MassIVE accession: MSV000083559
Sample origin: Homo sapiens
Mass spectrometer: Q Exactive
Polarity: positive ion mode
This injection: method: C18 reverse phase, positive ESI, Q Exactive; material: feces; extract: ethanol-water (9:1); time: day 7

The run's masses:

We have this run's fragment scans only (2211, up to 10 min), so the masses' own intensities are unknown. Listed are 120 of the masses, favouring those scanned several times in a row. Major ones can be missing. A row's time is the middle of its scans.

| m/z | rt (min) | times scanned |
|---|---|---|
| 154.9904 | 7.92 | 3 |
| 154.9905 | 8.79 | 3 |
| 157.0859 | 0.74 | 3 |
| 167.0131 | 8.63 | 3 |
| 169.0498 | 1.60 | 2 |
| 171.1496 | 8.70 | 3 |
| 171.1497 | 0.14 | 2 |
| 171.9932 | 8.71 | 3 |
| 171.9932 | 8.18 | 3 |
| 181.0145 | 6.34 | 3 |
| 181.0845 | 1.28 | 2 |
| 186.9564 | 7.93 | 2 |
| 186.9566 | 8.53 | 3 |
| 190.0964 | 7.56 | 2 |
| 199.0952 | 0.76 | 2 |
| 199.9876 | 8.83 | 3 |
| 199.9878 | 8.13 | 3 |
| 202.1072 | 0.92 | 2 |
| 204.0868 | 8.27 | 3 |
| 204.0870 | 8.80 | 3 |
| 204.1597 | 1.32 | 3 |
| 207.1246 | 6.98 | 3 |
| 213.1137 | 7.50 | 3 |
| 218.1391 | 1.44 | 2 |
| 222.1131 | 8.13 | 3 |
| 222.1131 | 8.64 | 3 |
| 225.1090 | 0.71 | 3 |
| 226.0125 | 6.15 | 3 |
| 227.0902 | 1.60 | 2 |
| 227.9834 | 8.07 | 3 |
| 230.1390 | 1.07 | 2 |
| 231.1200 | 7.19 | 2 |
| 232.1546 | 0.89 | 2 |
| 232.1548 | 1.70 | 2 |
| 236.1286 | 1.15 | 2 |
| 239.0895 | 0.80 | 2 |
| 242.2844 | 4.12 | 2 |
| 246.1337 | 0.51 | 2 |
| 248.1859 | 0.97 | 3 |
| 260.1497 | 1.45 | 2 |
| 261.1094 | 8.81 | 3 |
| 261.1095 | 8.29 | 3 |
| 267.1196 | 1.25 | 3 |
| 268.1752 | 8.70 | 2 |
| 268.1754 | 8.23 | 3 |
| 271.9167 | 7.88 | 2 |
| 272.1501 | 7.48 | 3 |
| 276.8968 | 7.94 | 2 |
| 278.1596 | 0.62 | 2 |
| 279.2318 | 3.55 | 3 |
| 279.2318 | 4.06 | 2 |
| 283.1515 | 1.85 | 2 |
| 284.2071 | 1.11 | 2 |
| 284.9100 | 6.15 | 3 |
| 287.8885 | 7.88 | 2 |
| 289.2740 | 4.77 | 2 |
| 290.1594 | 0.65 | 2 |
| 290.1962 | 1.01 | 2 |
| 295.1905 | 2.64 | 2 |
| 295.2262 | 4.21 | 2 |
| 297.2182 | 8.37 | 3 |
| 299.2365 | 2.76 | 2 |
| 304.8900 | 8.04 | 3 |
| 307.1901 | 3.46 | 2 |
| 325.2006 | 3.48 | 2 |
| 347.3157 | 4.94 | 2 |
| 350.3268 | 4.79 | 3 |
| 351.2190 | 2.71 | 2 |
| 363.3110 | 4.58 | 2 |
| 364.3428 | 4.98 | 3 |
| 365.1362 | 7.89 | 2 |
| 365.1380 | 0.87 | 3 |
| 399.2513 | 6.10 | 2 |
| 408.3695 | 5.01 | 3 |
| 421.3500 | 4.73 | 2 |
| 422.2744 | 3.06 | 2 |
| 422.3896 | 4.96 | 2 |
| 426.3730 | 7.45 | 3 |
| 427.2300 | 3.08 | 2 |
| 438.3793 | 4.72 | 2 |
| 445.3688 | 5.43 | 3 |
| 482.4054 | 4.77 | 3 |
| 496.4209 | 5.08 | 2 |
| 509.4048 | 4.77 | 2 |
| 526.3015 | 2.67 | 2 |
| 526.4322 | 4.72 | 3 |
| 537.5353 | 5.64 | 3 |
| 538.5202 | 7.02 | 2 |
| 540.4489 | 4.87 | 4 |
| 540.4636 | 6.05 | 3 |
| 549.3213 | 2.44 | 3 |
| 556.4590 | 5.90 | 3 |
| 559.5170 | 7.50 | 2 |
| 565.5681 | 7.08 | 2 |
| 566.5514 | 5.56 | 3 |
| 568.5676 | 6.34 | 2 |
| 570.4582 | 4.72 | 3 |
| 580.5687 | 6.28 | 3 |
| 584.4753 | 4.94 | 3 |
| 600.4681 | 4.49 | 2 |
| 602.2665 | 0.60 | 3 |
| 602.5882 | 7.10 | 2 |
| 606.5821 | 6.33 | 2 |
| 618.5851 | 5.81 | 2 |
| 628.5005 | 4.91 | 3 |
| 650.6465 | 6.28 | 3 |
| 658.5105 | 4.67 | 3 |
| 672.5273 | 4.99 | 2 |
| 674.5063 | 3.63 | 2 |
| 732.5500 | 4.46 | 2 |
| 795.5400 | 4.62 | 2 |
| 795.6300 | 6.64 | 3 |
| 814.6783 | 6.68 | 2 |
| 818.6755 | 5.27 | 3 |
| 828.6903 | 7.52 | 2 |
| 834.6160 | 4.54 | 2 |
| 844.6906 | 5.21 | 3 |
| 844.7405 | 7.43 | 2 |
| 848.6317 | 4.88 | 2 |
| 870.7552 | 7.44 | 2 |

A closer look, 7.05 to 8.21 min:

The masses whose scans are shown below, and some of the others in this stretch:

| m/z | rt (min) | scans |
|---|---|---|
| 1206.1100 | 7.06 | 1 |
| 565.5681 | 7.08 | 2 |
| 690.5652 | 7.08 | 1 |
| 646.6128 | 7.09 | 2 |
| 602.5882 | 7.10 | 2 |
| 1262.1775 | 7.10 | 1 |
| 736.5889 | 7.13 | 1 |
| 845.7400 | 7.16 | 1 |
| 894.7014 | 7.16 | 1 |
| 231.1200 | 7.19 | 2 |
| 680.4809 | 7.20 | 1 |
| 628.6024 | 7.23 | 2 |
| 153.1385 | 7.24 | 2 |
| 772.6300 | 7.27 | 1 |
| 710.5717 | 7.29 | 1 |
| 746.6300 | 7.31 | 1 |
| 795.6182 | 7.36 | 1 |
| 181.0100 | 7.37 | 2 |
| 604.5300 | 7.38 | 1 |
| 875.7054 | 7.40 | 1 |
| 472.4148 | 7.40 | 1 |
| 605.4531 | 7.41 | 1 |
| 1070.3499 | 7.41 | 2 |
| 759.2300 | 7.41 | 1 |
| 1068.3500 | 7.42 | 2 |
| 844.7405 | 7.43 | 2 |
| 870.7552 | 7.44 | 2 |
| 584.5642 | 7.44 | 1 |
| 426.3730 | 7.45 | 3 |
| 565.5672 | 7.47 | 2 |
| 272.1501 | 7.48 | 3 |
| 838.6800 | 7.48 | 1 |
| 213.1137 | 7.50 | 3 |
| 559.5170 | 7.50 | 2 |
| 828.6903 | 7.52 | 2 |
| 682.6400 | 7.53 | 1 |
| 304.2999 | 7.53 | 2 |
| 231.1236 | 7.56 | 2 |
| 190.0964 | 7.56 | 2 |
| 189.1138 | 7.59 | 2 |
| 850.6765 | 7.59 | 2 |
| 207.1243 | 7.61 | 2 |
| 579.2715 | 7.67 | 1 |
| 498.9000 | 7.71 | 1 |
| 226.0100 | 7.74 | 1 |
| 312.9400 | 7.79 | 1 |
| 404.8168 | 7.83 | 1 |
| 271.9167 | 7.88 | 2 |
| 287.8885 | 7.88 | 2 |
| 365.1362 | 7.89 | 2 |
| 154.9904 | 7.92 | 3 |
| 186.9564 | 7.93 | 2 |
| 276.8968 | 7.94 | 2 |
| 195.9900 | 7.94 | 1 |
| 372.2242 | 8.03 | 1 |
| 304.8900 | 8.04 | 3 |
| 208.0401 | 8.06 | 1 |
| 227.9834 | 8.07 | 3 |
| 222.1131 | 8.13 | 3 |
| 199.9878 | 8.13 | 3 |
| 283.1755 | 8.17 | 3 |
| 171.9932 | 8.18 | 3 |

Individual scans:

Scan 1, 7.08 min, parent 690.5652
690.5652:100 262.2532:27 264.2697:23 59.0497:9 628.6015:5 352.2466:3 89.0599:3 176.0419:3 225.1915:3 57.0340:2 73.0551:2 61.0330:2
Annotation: Fragments with one fitting formula: 89.0599 C4H9O2+, 59.0497 C3H7O+, 57.0340 C3H5O+.

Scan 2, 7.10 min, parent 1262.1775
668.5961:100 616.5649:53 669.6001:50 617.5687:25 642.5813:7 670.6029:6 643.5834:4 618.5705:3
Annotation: Ion formula C80H154N2NaO6+; adduct and structure open. This ion alone may not settle the call. Much of the strong signal is not assigned to this ion.

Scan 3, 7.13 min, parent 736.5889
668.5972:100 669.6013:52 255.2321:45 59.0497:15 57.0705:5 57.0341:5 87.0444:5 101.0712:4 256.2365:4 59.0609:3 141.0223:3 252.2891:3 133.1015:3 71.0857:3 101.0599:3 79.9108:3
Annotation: Fragments with one fitting formula: 59.0497 C3H7O+, 57.0705 C4H9+, 57.0341 C3H5O+.

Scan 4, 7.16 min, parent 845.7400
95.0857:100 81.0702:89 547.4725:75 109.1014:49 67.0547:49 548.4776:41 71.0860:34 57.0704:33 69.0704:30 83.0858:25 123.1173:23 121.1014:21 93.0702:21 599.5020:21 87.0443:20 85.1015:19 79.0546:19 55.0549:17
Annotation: Best ion formula, uncertain: C53H98NO6+.

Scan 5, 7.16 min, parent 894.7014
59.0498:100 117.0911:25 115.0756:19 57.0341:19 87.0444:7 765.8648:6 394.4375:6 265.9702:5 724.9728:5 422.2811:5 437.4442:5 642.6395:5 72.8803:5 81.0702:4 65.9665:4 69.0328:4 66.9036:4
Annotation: A weak lead: HexCer 44:1;O4, C50H97NO10, [M+Na]+. This ion alone may not settle the call. Confidence 0.68.
Peaks: m/z 57.0341 C3H5O+ | m/z 59.0498 C3H7O+ | m/z 81.0702 C6H9+ | m/z 87.0444 C4H7O2+ | m/z 115.0756 C6H11O2+ | m/z 117.0911 C6H13O2+ | m/z 642.6395 C40H84NO4+

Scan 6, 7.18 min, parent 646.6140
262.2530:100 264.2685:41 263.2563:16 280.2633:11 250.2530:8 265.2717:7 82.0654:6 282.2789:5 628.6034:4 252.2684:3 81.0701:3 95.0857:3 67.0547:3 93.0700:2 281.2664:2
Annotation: ceramide; Cer 42:3;O2; C42H79NO3; [M+H]+. Only the total of carbons and double bonds is known.
Peaks: m/z 82.0654 C5H8N+ | m/z 250.2530 C17H32N+ | m/z 262.2530 C18H32N+ | m/z 264.2685 C18H34N+ | m/z 280.2633 C18H34NO+ | m/z 282.2789 C18H36NO+

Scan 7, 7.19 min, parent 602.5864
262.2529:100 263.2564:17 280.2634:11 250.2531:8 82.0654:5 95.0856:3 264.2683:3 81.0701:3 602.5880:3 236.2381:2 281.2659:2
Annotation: A weak lead: Cer 40:2;O2, C40H77NO3, [M+H-H2O]+. Confidence 0.63.
Peaks: m/z 82.0654 C5H8N+ | m/z 250.2531 C17H32N+ | m/z 262.2529 C18H32N+ | m/z 280.2634 C18H34NO+ | m/z 602.5880 C40H76NO2+ precursor

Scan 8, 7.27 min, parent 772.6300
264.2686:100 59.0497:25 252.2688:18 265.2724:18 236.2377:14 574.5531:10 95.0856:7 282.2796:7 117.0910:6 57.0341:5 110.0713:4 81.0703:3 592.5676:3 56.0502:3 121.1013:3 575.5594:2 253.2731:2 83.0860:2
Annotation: Ion C44H86NO9+, likely [M+H]+ of C44H85NO9; structure open. Confidence 0.97. Likely class: Fatty Acyls.
Peaks: m/z 57.0341 C3H5O+ | m/z 59.0497 C3H7O+ | m/z 95.0856 C7H11+ | m/z 117.0910 C6H13O2+ | m/z 236.2377 C16H30N+ | m/z 252.2688 C17H34N+ | m/z 264.2686 C18H34N+ | m/z 282.2796 C18H36NO+

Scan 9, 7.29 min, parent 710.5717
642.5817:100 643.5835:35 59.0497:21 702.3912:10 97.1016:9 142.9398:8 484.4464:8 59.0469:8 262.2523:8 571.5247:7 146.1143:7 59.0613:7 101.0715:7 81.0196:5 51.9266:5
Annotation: Fragments with one fitting formula: 101.0715 C4H9N2O+, 97.1016 C7H13+, 59.0497 C3H7O+.

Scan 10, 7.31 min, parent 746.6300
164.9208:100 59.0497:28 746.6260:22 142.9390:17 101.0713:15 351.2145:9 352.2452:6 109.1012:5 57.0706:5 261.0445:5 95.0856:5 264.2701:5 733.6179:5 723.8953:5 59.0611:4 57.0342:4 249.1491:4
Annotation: Fragments with one fitting formula: 109.1012 C8H13+, 101.0713 C4H9N2O+, 59.0497 C3H7O+, 57.0706 C4H9+.

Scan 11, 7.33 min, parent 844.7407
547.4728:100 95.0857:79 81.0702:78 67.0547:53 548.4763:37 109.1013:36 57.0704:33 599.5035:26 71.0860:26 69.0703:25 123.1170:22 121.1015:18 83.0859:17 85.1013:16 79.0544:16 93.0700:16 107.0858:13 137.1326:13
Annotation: Level 3: TG 50:4 | C53H94O6 | [M+NH4]+.
Peaks: m/z 57.0704 C4H9+ | m/z 67.0547 C5H7+ | m/z 69.0703 C5H9+ | m/z 71.0860 C5H11+ | m/z 79.0544 C6H7+ | m/z 81.0702 C6H9+ | m/z 83.0859 C6H11+ | m/z 85.1013 C6H13+ | m/z 93.0700 C7H9+ | m/z 95.0857 C7H11+ | m/z 107.0858 C8H11+ | m/z 109.1013 C8H13+ | m/z 121.1015 C9H13+ | m/z 123.1170 C9H15+ | m/z 137.1326 C10H17+ | m/z 547.4728 C35H63O4+ | m/z 599.5035 C39H67O4+

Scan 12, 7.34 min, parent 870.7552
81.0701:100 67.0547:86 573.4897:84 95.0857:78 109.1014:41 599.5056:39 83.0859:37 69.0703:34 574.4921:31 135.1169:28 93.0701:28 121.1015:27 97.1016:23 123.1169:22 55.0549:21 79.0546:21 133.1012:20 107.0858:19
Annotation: Lipid: TG 52:5 (C55H96O6, [M+NH4]+). Only the total of carbons and double bonds is known.
Peaks: m/z 55.0549 C4H7+ | m/z 67.0547 C5H7+ | m/z 69.0703 C5H9+ | m/z 79.0546 C6H7+ | m/z 81.0701 C6H9+ | m/z 83.0859 C6H11+ | m/z 93.0701 C7H9+ | m/z 95.0857 C7H11+ | m/z 97.1016 C7H13+ | m/z 107.0858 C8H11+ | m/z 109.1014 C8H13+ | m/z 121.1015 C9H13+ | m/z 123.1169 C9H15+ | m/z 133.1012 C10H13+ | m/z 135.1169 C10H15+ | m/z 573.4897 C37H65O4+ | m/z 599.5056 C39H67O4+

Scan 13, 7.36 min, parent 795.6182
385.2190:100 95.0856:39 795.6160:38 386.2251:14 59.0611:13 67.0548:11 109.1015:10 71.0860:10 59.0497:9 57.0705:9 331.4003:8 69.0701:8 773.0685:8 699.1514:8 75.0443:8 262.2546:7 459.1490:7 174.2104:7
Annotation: Fragments with one fitting formula: 109.1015 C8H13+, 95.0856 C7H11+, 75.0443 C3H7O2+, 71.0860 C5H11+, 69.0701 C5H9+, 67.0548 C5H7+, 59.0611 C2H7N2+, 59.0497 C3H7O+, 57.0705 C4H9+.

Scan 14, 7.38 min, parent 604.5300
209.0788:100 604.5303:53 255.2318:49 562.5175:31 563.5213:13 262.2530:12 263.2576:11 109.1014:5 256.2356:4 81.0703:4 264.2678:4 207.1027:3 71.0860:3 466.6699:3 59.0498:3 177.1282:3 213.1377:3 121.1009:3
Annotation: Best ion formula, uncertain: C38H70NO4+. This scan alone may not settle the call.

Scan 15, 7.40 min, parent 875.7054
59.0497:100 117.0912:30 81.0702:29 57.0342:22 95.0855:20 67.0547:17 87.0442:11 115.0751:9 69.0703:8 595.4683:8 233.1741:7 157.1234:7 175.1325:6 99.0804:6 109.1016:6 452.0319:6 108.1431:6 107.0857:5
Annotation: Best ion formula, uncertain: C55H96NaO6+.
Peaks: m/z 57.0342 C3H5O+ | m/z 59.0497 C3H7O+ | m/z 67.0547 C5H7+ | m/z 69.0703 C5H9+ | m/z 81.0702 C6H9+ | m/z 87.0442 C4H7O2+ | m/z 95.0855 C7H11+ | m/z 99.0804 C6H11O+ | m/z 107.0857 C8H11+ | m/z 109.1016 C8H13+ | m/z 115.0751 C6H11O2+ | m/z 117.0912 C6H13O2+ | m/z 157.1234 C9H17O2+ | m/z 175.1325 C9H19O3+ | m/z 233.1741 C12H25O4+ | m/z 595.4683 C37H64NaO4+

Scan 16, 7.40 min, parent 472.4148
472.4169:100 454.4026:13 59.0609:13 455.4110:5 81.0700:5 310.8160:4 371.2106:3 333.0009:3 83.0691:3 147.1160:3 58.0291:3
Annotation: Fragments with one fitting formula: 81.0700 C6H9+, 59.0609 C2H7N2+, 58.0291 C2H4NO+.

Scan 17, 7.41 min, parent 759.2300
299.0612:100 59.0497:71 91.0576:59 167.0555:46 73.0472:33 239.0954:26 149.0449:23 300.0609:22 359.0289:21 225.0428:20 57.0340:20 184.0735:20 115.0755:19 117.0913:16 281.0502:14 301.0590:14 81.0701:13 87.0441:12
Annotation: Fragments with one fitting formula: 117.0913 C6H13O2+, 87.0441 C4H7O2+, 81.0701 C6H9+, 59.0497 C3H7O+, 57.0340 C3H5O+.

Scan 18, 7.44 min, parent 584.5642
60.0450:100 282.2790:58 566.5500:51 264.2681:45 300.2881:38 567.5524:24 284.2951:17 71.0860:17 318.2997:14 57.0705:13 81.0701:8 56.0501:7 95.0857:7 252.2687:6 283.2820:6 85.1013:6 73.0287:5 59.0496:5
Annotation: Ion C36H74NO4+, likely [M+H]+ of C36H73NO4; structure open. Confidence 0.99.
Peaks: m/z 56.0501 C3H6N+ | m/z 57.0705 C4H9+ | m/z 59.0496 C3H7O+ | m/z 60.0450 C2H6NO+ | m/z 71.0860 C5H11+ | m/z 73.0287 C3H5O2+ | m/z 81.0701 C6H9+ | m/z 85.1013 C6H13+ | m/z 95.0857 C7H11+ | m/z 252.2687 C17H34N+ | m/z 264.2681 C18H34N+ | m/z 282.2790 C18H36NO+ | m/z 284.2951 C18H38NO+ | m/z 318.2997 C18H40NO3+ | m/z 566.5500 C36H72NO3+ (loss of H2O)

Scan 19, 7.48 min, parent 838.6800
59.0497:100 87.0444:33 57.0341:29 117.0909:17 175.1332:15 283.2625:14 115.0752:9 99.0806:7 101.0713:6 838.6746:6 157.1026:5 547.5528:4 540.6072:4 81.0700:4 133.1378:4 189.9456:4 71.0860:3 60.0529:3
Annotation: Fragments with one fitting formula: 101.0713 C4H9N2O+, 99.0806 C6H11O+, 87.0444 C4H7O2+, 59.0497 C3H7O+, 57.0341 C3H5O+.

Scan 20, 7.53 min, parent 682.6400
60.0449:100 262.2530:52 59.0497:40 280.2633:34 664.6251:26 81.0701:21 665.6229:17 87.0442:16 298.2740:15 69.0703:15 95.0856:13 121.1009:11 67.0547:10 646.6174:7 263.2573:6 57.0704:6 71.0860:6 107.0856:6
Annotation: Ion C42H84NO5+, likely [M+H]+ of C42H83NO5; structure open. Confidence 0.97.
Peaks: m/z 57.0704 C4H9+ | m/z 59.0497 C3H7O+ | m/z 60.0449 C2H6NO+ | m/z 67.0547 C5H7+ | m/z 69.0703 C5H9+ | m/z 71.0860 C5H11+ | m/z 81.0701 C6H9+ | m/z 87.0442 C4H7O2+ | m/z 95.0856 C7H11+ | m/z 107.0856 C8H11+ | m/z 121.1009 C9H13+ | m/z 262.2530 C18H32N+ | m/z 280.2633 C18H34NO+ | m/z 298.2740 C18H36NO2+ | m/z 646.6174 C42H80NO3+ (loss of 2 H2O) | m/z 664.6251 C42H82NO4+ (loss of H2O)

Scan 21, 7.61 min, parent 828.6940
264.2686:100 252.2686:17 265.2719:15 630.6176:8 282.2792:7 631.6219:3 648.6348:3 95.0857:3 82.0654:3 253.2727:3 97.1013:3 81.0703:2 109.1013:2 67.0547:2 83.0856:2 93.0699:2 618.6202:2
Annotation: Lipid HexCer 42:1;O3 (C48H93NO9, [M+H]+); chains and positions are not fixed. Confidence 0.96.
Peaks: m/z 252.2686 C17H34N+ | m/z 264.2686 C18H34N+ | m/z 282.2792 C18H36NO+ | m/z 630.6176 C42H80NO2+

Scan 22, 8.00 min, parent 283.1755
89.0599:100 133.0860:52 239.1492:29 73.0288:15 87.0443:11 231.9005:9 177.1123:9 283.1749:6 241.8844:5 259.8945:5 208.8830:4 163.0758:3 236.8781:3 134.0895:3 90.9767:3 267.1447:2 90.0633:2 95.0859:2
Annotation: Ion formula C12H27O7+; adduct and structure open. Confidence 1.00. Likely class: Organooxygen compounds. May be an in-source fragment.
Peaks: m/z 73.0288 C3H5O2+ | m/z 87.0443 C4H7O2+ | m/z 89.0599 C4H9O2+ | m/z 133.0860 C6H13O3+ | m/z 177.1123 C8H17O4+ | m/z 239.1492 C10H23O6+ (loss of C2H4O) | m/z 283.1749 C12H27O7+ precursor

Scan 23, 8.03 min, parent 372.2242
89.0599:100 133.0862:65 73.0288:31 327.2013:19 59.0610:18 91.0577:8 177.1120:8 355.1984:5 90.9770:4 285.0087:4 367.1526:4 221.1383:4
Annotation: Ion C15H34NO9+, likely [M+NH4]+ of C15H30O9; structure open. Confidence 0.97. Likely class: Carboxylic acids and derivatives.
Candidates for C15H30O9 [M+NH4]+, with the chance of each: 22% O=COCCOCCOCCOCCOCCOCCOCCO (in silico) | 5% O=C(O)CCOCCOCCOCCOCCOCCOCCO | 73% something else
Peaks: m/z 73.0288 C3H5O2+ | m/z 89.0599 C4H9O2+ | m/z 133.0862 C6H13O3+ | m/z 177.1120 C8H17O4+ | m/z 327.2013 C14H31O8+ (loss of CH3NO) | m/z 355.1984 C15H31O9+ (loss of NH3)

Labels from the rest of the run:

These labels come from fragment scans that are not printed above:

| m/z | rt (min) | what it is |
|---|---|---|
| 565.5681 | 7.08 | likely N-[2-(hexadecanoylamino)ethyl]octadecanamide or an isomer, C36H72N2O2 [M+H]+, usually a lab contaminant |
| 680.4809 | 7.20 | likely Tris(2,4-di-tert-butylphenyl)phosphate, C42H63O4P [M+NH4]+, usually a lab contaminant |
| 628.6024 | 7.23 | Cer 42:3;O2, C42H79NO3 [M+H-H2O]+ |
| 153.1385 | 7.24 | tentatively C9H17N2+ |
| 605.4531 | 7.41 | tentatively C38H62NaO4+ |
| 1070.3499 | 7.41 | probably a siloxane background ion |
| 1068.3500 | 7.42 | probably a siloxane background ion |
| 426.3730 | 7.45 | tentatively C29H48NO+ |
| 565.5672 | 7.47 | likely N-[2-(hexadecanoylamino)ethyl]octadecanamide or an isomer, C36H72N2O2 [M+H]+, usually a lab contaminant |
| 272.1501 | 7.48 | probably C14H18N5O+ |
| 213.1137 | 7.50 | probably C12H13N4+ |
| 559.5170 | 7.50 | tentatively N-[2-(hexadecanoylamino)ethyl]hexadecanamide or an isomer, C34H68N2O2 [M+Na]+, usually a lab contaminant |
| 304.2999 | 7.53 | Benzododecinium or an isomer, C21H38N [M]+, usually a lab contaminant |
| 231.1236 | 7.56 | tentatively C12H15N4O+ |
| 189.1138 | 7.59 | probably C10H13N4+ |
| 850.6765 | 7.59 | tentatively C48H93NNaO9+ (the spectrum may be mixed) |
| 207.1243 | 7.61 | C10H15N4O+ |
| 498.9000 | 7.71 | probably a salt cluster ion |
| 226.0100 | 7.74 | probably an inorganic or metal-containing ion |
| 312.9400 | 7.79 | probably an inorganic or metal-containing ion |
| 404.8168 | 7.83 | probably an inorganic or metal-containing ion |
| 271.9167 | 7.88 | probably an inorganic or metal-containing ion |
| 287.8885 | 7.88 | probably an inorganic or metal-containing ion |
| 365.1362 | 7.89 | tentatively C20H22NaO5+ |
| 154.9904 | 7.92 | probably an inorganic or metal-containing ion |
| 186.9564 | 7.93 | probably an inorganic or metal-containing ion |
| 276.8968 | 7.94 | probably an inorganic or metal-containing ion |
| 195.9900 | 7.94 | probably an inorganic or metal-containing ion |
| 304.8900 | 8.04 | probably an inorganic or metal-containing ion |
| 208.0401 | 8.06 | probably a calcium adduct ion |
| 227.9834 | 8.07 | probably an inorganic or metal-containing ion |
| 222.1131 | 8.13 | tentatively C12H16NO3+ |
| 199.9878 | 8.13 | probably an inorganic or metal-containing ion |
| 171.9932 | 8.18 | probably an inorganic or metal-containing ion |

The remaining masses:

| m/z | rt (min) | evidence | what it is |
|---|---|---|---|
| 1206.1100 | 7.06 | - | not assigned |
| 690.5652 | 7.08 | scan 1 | not assigned |
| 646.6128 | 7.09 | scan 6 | Cer 42:3;O2, C42H79NO3 [M+H]+ |
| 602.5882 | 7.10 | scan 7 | tentatively Cer 40:2;O2, C40H77NO3 [M+H-H2O]+ |
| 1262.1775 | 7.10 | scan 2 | probably C80H154N2NaO6+ (the spectrum may be mixed) |
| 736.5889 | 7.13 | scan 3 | not assigned |
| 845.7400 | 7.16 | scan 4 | perhaps an isotope peak of C53H98NO6+ |
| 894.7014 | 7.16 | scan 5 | tentatively HexCer 44:1;O4, C50H97NO10 [M+Na]+ |
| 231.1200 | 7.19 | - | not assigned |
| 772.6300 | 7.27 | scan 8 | probably C44H85NO9 [M+H]+ |
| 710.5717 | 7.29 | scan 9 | not assigned |
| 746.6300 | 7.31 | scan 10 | not assigned |
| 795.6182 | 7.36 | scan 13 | not assigned |
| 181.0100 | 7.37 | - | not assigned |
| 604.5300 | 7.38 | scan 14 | tentatively C38H70NO4+ |
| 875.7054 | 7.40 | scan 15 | tentatively C55H96NaO6+ |
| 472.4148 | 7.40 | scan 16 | not assigned |
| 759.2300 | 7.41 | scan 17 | not assigned |
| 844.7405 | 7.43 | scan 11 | TG 50:4, C53H94O6 [M+NH4]+ |
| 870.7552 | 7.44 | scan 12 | TG 52:5, C55H96O6 [M+NH4]+ |
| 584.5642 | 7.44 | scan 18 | probably C36H73NO4 [M+H]+ |
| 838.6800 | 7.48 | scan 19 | not assigned |
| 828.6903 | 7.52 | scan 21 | HexCer 42:1;O3, C48H93NO9 [M+H]+ |
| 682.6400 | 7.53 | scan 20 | probably C42H83NO5 [M+H]+ |
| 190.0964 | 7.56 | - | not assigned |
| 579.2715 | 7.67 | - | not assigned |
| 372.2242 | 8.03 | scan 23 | probably C15H30O9 [M+NH4]+ |
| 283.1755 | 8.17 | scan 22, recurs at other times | C12H27O7+ (perhaps background, or a peak's tail) |